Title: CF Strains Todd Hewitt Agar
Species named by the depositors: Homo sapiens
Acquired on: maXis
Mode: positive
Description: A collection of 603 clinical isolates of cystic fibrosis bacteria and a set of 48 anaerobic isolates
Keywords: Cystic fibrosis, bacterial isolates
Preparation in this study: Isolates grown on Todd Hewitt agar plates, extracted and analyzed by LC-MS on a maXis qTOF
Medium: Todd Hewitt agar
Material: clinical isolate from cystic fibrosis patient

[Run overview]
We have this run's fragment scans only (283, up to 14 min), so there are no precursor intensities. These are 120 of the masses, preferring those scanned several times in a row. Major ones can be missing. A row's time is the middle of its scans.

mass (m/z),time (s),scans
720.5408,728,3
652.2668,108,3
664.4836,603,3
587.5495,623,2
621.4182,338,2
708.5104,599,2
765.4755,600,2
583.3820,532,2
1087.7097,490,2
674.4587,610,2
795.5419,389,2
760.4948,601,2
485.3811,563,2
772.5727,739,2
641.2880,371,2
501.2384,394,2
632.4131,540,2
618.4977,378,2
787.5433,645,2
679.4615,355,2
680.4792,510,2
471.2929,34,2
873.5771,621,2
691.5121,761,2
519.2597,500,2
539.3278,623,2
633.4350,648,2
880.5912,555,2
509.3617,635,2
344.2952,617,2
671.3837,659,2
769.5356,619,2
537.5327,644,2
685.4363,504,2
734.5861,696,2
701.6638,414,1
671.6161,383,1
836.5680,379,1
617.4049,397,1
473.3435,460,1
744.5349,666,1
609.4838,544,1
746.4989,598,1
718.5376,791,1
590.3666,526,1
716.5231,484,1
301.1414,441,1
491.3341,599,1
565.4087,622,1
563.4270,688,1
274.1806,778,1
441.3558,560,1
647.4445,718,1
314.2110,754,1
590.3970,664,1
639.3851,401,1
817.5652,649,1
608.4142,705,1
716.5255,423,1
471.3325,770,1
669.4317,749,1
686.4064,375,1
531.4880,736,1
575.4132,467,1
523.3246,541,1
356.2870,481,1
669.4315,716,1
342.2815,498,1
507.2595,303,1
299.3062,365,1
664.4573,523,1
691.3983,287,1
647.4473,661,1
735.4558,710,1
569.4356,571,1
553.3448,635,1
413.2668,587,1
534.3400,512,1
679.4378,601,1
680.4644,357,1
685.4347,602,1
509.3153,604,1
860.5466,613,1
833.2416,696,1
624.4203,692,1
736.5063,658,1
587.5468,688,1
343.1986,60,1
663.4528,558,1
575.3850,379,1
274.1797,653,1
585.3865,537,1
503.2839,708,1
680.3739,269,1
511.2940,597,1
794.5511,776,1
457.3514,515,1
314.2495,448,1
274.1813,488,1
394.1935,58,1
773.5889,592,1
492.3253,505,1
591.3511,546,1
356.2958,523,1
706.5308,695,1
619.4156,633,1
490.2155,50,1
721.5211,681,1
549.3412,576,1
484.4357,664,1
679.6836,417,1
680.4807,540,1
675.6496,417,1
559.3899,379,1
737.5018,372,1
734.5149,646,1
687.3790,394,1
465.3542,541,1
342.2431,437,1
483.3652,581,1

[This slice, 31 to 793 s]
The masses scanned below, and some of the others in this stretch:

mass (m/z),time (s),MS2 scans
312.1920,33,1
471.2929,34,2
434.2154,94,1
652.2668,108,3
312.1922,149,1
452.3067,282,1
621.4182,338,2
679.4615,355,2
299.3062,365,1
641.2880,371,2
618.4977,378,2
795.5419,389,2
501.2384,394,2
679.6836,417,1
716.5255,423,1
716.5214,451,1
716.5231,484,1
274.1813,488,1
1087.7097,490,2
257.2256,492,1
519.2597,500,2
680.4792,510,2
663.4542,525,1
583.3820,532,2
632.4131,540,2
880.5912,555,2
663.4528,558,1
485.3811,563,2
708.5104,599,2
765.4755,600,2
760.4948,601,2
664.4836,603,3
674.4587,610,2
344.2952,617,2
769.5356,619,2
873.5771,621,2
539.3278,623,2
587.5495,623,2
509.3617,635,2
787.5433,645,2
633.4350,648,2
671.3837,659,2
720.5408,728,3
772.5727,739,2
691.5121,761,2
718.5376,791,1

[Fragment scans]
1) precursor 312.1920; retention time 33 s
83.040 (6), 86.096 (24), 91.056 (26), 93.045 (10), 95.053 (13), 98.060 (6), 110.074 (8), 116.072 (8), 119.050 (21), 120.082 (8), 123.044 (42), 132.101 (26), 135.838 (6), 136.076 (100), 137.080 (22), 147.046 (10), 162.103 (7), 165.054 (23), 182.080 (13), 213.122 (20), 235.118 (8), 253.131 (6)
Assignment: Ion formula probably C15H26N3O4+. Likely class: Carboxylic acids and derivatives.
Assigned peaks: 213.122 C10H17N2O3+ (C5H9NO lost); 182.080 C9H12NO3+; 165.054 C9H9O3+; 162.103 C9H12N3+; 136.076 C8H10NO+; 132.101 C6H14NO2+; 123.044 C7H7O2+; 98.060 C5H8NO+; 93.045 C5H5N2+; 86.096 C5H12N+

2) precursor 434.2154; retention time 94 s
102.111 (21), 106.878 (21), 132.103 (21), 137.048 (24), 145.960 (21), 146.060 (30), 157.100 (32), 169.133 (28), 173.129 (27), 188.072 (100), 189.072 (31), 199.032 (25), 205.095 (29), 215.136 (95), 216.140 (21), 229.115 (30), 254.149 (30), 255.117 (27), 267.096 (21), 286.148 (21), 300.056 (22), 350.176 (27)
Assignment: Neutral losses: C6H12O6 to 254.149. By mass alone: 132.103 C6H14NO2+.

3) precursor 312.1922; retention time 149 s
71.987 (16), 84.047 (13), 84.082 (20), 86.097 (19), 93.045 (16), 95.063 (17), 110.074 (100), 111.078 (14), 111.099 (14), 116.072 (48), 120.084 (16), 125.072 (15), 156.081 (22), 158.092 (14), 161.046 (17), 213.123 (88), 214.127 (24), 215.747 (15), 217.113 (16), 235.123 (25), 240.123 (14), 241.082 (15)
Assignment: By mass alone: 125.072 C6H9N2O+, 86.097 C5H12N+, 84.082 C5H10N+.

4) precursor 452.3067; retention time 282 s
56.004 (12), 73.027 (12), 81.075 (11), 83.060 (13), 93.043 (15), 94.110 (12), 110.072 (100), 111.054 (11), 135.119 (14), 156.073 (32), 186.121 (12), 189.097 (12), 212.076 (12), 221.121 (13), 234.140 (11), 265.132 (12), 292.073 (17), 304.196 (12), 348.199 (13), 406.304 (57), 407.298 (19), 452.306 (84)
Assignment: By mass alone: 73.027 C3H5O2+.

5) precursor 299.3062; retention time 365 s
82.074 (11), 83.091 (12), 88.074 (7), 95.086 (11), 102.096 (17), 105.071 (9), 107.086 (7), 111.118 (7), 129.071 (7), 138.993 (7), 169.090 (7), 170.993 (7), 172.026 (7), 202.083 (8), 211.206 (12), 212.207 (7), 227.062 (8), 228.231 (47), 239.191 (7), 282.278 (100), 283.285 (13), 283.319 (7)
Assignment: Ion C18H39N2O+, likely [M+H]+ of C18H38N2O; structure open.
Ranked candidates for C18H38N2O [M+H]+: 0.20 N-(4-aminobutyl)tetradecanamide, CCCCCCCCCCCCCC(=O)NCCCCN; 0.80 something else
Assigned peaks: 282.278 C18H36NO+ (NH3 lost); 228.231 C14H30NO+ (C4H9N lost); 211.206 C14H27O+ (C4H12N2 lost); 107.086 C8H11+; 95.086 C7H11+; 88.074 C4H10NO+

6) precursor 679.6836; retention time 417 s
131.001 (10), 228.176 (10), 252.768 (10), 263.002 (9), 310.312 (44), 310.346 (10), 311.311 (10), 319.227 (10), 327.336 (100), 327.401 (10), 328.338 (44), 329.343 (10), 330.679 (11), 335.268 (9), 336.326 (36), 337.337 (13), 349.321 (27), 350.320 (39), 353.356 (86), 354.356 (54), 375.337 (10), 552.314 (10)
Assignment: Tentatively CCCCCCCCCCCCCCCCCC(=O)NCCNCCNCCNC(=O)CCCCCCCCCCCCCCCCC or a related isomer (C42H86N4O2, [M+H]+).
Assigned peaks: 349.321 C22H41N2O+; 336.326 C22H42NO+; 335.268 C20H35N2O2+; 327.336 C20H43N2O+; 310.346 C21H44N+; 310.312 C20H40NO+

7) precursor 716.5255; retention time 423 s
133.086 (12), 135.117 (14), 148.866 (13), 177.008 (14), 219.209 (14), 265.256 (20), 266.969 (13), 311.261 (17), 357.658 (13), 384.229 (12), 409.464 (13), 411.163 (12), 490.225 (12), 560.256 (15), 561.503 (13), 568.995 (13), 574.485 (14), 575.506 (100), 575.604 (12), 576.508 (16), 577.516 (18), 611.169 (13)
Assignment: Fragments are those of a phosphatidylethanolamine. Mass fits PE 34:2, C39H74NO8P, as [M+H]+.
Assigned peaks: 577.516 C37H69O4+; 575.506 C37H67O4+; 219.209 C16H27+; 135.117 C10H15+

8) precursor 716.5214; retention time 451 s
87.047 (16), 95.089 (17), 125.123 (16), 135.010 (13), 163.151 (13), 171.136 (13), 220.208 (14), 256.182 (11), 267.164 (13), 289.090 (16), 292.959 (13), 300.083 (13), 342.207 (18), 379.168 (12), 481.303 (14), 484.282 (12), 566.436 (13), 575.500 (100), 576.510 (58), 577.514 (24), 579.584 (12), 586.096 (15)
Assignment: phosphatidylethanolamine; PE 34:2; C39H74NO8P; [M+H]+.
Assigned peaks: 576.510 C33H71NO4P+; 575.500 C37H67O4+; 342.207 C21H28NO3+; 300.083 C9H19NO8P+

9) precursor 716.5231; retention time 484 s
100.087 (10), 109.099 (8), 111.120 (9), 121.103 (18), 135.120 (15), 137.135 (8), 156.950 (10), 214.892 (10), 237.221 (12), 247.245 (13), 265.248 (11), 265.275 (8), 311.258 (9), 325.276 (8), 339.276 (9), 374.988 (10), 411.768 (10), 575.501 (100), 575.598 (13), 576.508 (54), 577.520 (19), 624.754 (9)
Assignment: Fragments are those of a phosphatidylethanolamine. Mass fits PE 34:2, C39H74NO8P, as [M+H]+.
Assigned peaks: 577.520 C37H69O4+; 576.508 C33H71NO4P+; 575.501 C37H67O4+; 311.258 C19H35O3+; 237.221 C16H29O+

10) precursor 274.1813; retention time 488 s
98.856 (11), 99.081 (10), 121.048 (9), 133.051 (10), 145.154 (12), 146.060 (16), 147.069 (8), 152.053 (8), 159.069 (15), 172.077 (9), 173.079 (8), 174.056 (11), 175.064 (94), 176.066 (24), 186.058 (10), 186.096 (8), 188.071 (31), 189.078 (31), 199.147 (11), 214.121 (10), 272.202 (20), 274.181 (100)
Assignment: Ion C17H24NO2+, likely [M+H]+ of C17H23NO2; structure open.
Ranked candidates for C17H23NO2 [M+H]+: 0.10 1-hydroxy-2-octylquinolin-4-one, CCCCCCCCc1cc(=O)c2ccccc2n1O; 0.07 3-hydroxy-2-octyl-1H-quinolin-4-one, CCCCCCCCc1nc2ccccc2c(O)c1O (in silico); 0.05 2-heptyl-1-methoxy-4(1H)-quinolinone, CCCCCCCc1cc(=O)c2ccccc2n1OC; 0.78 something else
Assigned peaks: 274.181 precursor; 214.121 C14H16NO+ (C3H8O lost); 199.147 C15H19+ (C2H5NO2 lost); 188.071 C11H10NO2+ (C6H14 lost); 146.060 C9H8NO+; 99.081 C6H11O+

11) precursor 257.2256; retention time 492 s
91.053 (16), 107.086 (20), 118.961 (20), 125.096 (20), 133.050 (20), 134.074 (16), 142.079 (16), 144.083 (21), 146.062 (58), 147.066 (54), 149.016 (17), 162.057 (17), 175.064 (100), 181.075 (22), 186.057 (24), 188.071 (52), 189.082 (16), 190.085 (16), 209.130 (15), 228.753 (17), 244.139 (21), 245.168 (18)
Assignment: By mass alone: 107.086 C8H11+.

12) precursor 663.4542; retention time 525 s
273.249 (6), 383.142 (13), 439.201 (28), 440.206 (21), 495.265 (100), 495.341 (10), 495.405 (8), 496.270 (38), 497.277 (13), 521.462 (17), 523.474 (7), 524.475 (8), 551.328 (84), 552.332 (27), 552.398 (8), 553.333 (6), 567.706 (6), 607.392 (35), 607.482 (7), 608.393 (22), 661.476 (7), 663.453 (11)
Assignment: [M+H]+ of C42H63O4P. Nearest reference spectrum Tris(2,4-di-tert-butylphenyl)phosphate, CC(C)(C)c1ccc(OP(=O)(Oc2ccc(C(C)(C)C)cc2C(C)(C)C)Oc2ccc(C(C)(C)C)cc2C(C)(C)C)c(C(C)(C)C)c1; the fit is partial, so an isomer is as likely. Class: Organic acids and derivatives > Organic phosphoric acids and derivatives.
Assigned peaks: 663.453 precursor; 607.392 C38H56O4P+ (C4H8 lost); 551.328 C34H48O4P+; 497.277 C30H42O4P+; 495.265 C30H40O4P+; 439.201 C26H32O4P+; 383.142 C22H24O4P+

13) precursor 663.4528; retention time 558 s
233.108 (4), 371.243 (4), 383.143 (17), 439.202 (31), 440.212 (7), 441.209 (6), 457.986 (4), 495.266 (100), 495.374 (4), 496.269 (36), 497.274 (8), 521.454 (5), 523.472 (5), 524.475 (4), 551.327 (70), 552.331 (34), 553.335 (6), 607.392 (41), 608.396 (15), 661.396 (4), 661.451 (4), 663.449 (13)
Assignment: [M+H]+, C42H63O4P, CC(C)(C)c1ccc(OP(=O)(Oc2ccc(C(C)(C)C)cc2C(C)(C)C)Oc2ccc(C(C)(C)C)cc2C(C)(C)C)c(C(C)(C)C)c1, Tris(2,4-di-tert-butylphenyl)phosphate [level 2]. Compound class: Organic phosphoric acids and derivatives.
Assigned peaks: 663.449 precursor; 607.392 C38H56O4P+ (C4H8 lost); 551.327 C34H48O4P+; 495.266 C30H40O4P+; 439.202 C26H32O4P+; 383.143 C22H24O4P+

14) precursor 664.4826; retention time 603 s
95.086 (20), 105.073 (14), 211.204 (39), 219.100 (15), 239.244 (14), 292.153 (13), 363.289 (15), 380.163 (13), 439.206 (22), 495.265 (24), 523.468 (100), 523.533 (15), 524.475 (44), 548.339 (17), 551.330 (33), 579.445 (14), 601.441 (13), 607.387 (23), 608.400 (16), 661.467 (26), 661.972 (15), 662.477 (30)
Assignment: By mass alone: 95.086 C7H11+. Candidate ion formulas, none certain: C35H70NO8S+ 0.14.

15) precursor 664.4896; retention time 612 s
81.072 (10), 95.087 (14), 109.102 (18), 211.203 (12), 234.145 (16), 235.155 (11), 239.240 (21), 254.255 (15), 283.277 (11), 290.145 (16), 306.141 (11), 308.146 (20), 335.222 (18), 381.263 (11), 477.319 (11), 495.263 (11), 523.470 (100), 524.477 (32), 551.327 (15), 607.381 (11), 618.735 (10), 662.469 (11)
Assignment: Lipid: PE 30:0 (C35H70NO8P, [M+H]+).
Assigned peaks: 523.470 C33H63O4+; 335.222 C20H31O4+; 109.102 C8H13+

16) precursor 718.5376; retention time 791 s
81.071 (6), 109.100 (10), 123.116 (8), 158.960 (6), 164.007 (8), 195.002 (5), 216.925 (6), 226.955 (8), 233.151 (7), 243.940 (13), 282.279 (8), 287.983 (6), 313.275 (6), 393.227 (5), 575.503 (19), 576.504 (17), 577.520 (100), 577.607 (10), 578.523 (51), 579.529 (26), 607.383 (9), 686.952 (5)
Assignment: phosphatidylethanolamine; PE 34:1; C39H76NO8P; [M+H]+.
Assigned peaks: 578.523 C33H73NO4P+; 577.520 C37H69O4+; 575.503 C37H67O4+; 282.279 C18H36NO+; 233.151 C15H21O2+; 123.116 C9H15+; 109.100 C8H13+; 81.071 C6H9+

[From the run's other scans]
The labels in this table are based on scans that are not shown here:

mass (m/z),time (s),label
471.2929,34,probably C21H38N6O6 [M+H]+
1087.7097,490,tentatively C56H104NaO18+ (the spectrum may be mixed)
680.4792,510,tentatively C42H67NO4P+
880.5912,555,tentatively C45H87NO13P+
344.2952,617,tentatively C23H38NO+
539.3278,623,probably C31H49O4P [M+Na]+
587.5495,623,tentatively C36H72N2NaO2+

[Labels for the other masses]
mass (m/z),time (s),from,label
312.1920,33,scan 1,tentatively C15H26N3O4+
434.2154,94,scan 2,unassigned
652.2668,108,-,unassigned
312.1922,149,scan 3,unassigned
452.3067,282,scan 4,unassigned
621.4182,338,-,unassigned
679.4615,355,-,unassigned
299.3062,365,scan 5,probably C18H38N2O [M+H]+
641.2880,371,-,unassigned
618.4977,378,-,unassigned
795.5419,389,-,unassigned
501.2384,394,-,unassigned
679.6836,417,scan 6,"tentatively CCCCCCCCCCCCCCCCCC(=O)NCCNCCNCCNC(=O)CCCCCCCCCCCCCCCCC or an isomer, C42H86N4O2 [M+H]+"
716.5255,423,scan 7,"PE 34:2, C39H74NO8P [M+H]+"
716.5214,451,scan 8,"PE 34:2, C39H74NO8P [M+H]+"
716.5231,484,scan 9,"PE 34:2, C39H74NO8P [M+H]+"
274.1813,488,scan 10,probably C17H23NO2 [M+H]+
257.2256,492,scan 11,unassigned
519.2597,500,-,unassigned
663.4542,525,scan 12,"tentatively Tris(2,4-di-tert-butylphenyl)phosphate or an isomer, C42H63O4P [M+H]+, usually a lab contaminant"
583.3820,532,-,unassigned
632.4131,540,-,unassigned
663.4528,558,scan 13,"putatively Tris(2,4-di-tert-butylphenyl)phosphate, C42H63O4P [M+H]+, usually a lab contaminant"
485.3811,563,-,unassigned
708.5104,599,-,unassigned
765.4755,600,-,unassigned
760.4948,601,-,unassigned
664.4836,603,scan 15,"PE 30:0, C35H70NO8P [M+H]+"
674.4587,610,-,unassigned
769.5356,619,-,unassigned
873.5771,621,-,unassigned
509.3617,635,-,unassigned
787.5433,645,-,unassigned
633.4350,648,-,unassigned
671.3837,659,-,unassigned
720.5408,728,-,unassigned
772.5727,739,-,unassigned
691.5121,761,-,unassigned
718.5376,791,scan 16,"PE 34:1, C39H76NO8P [M+H]+"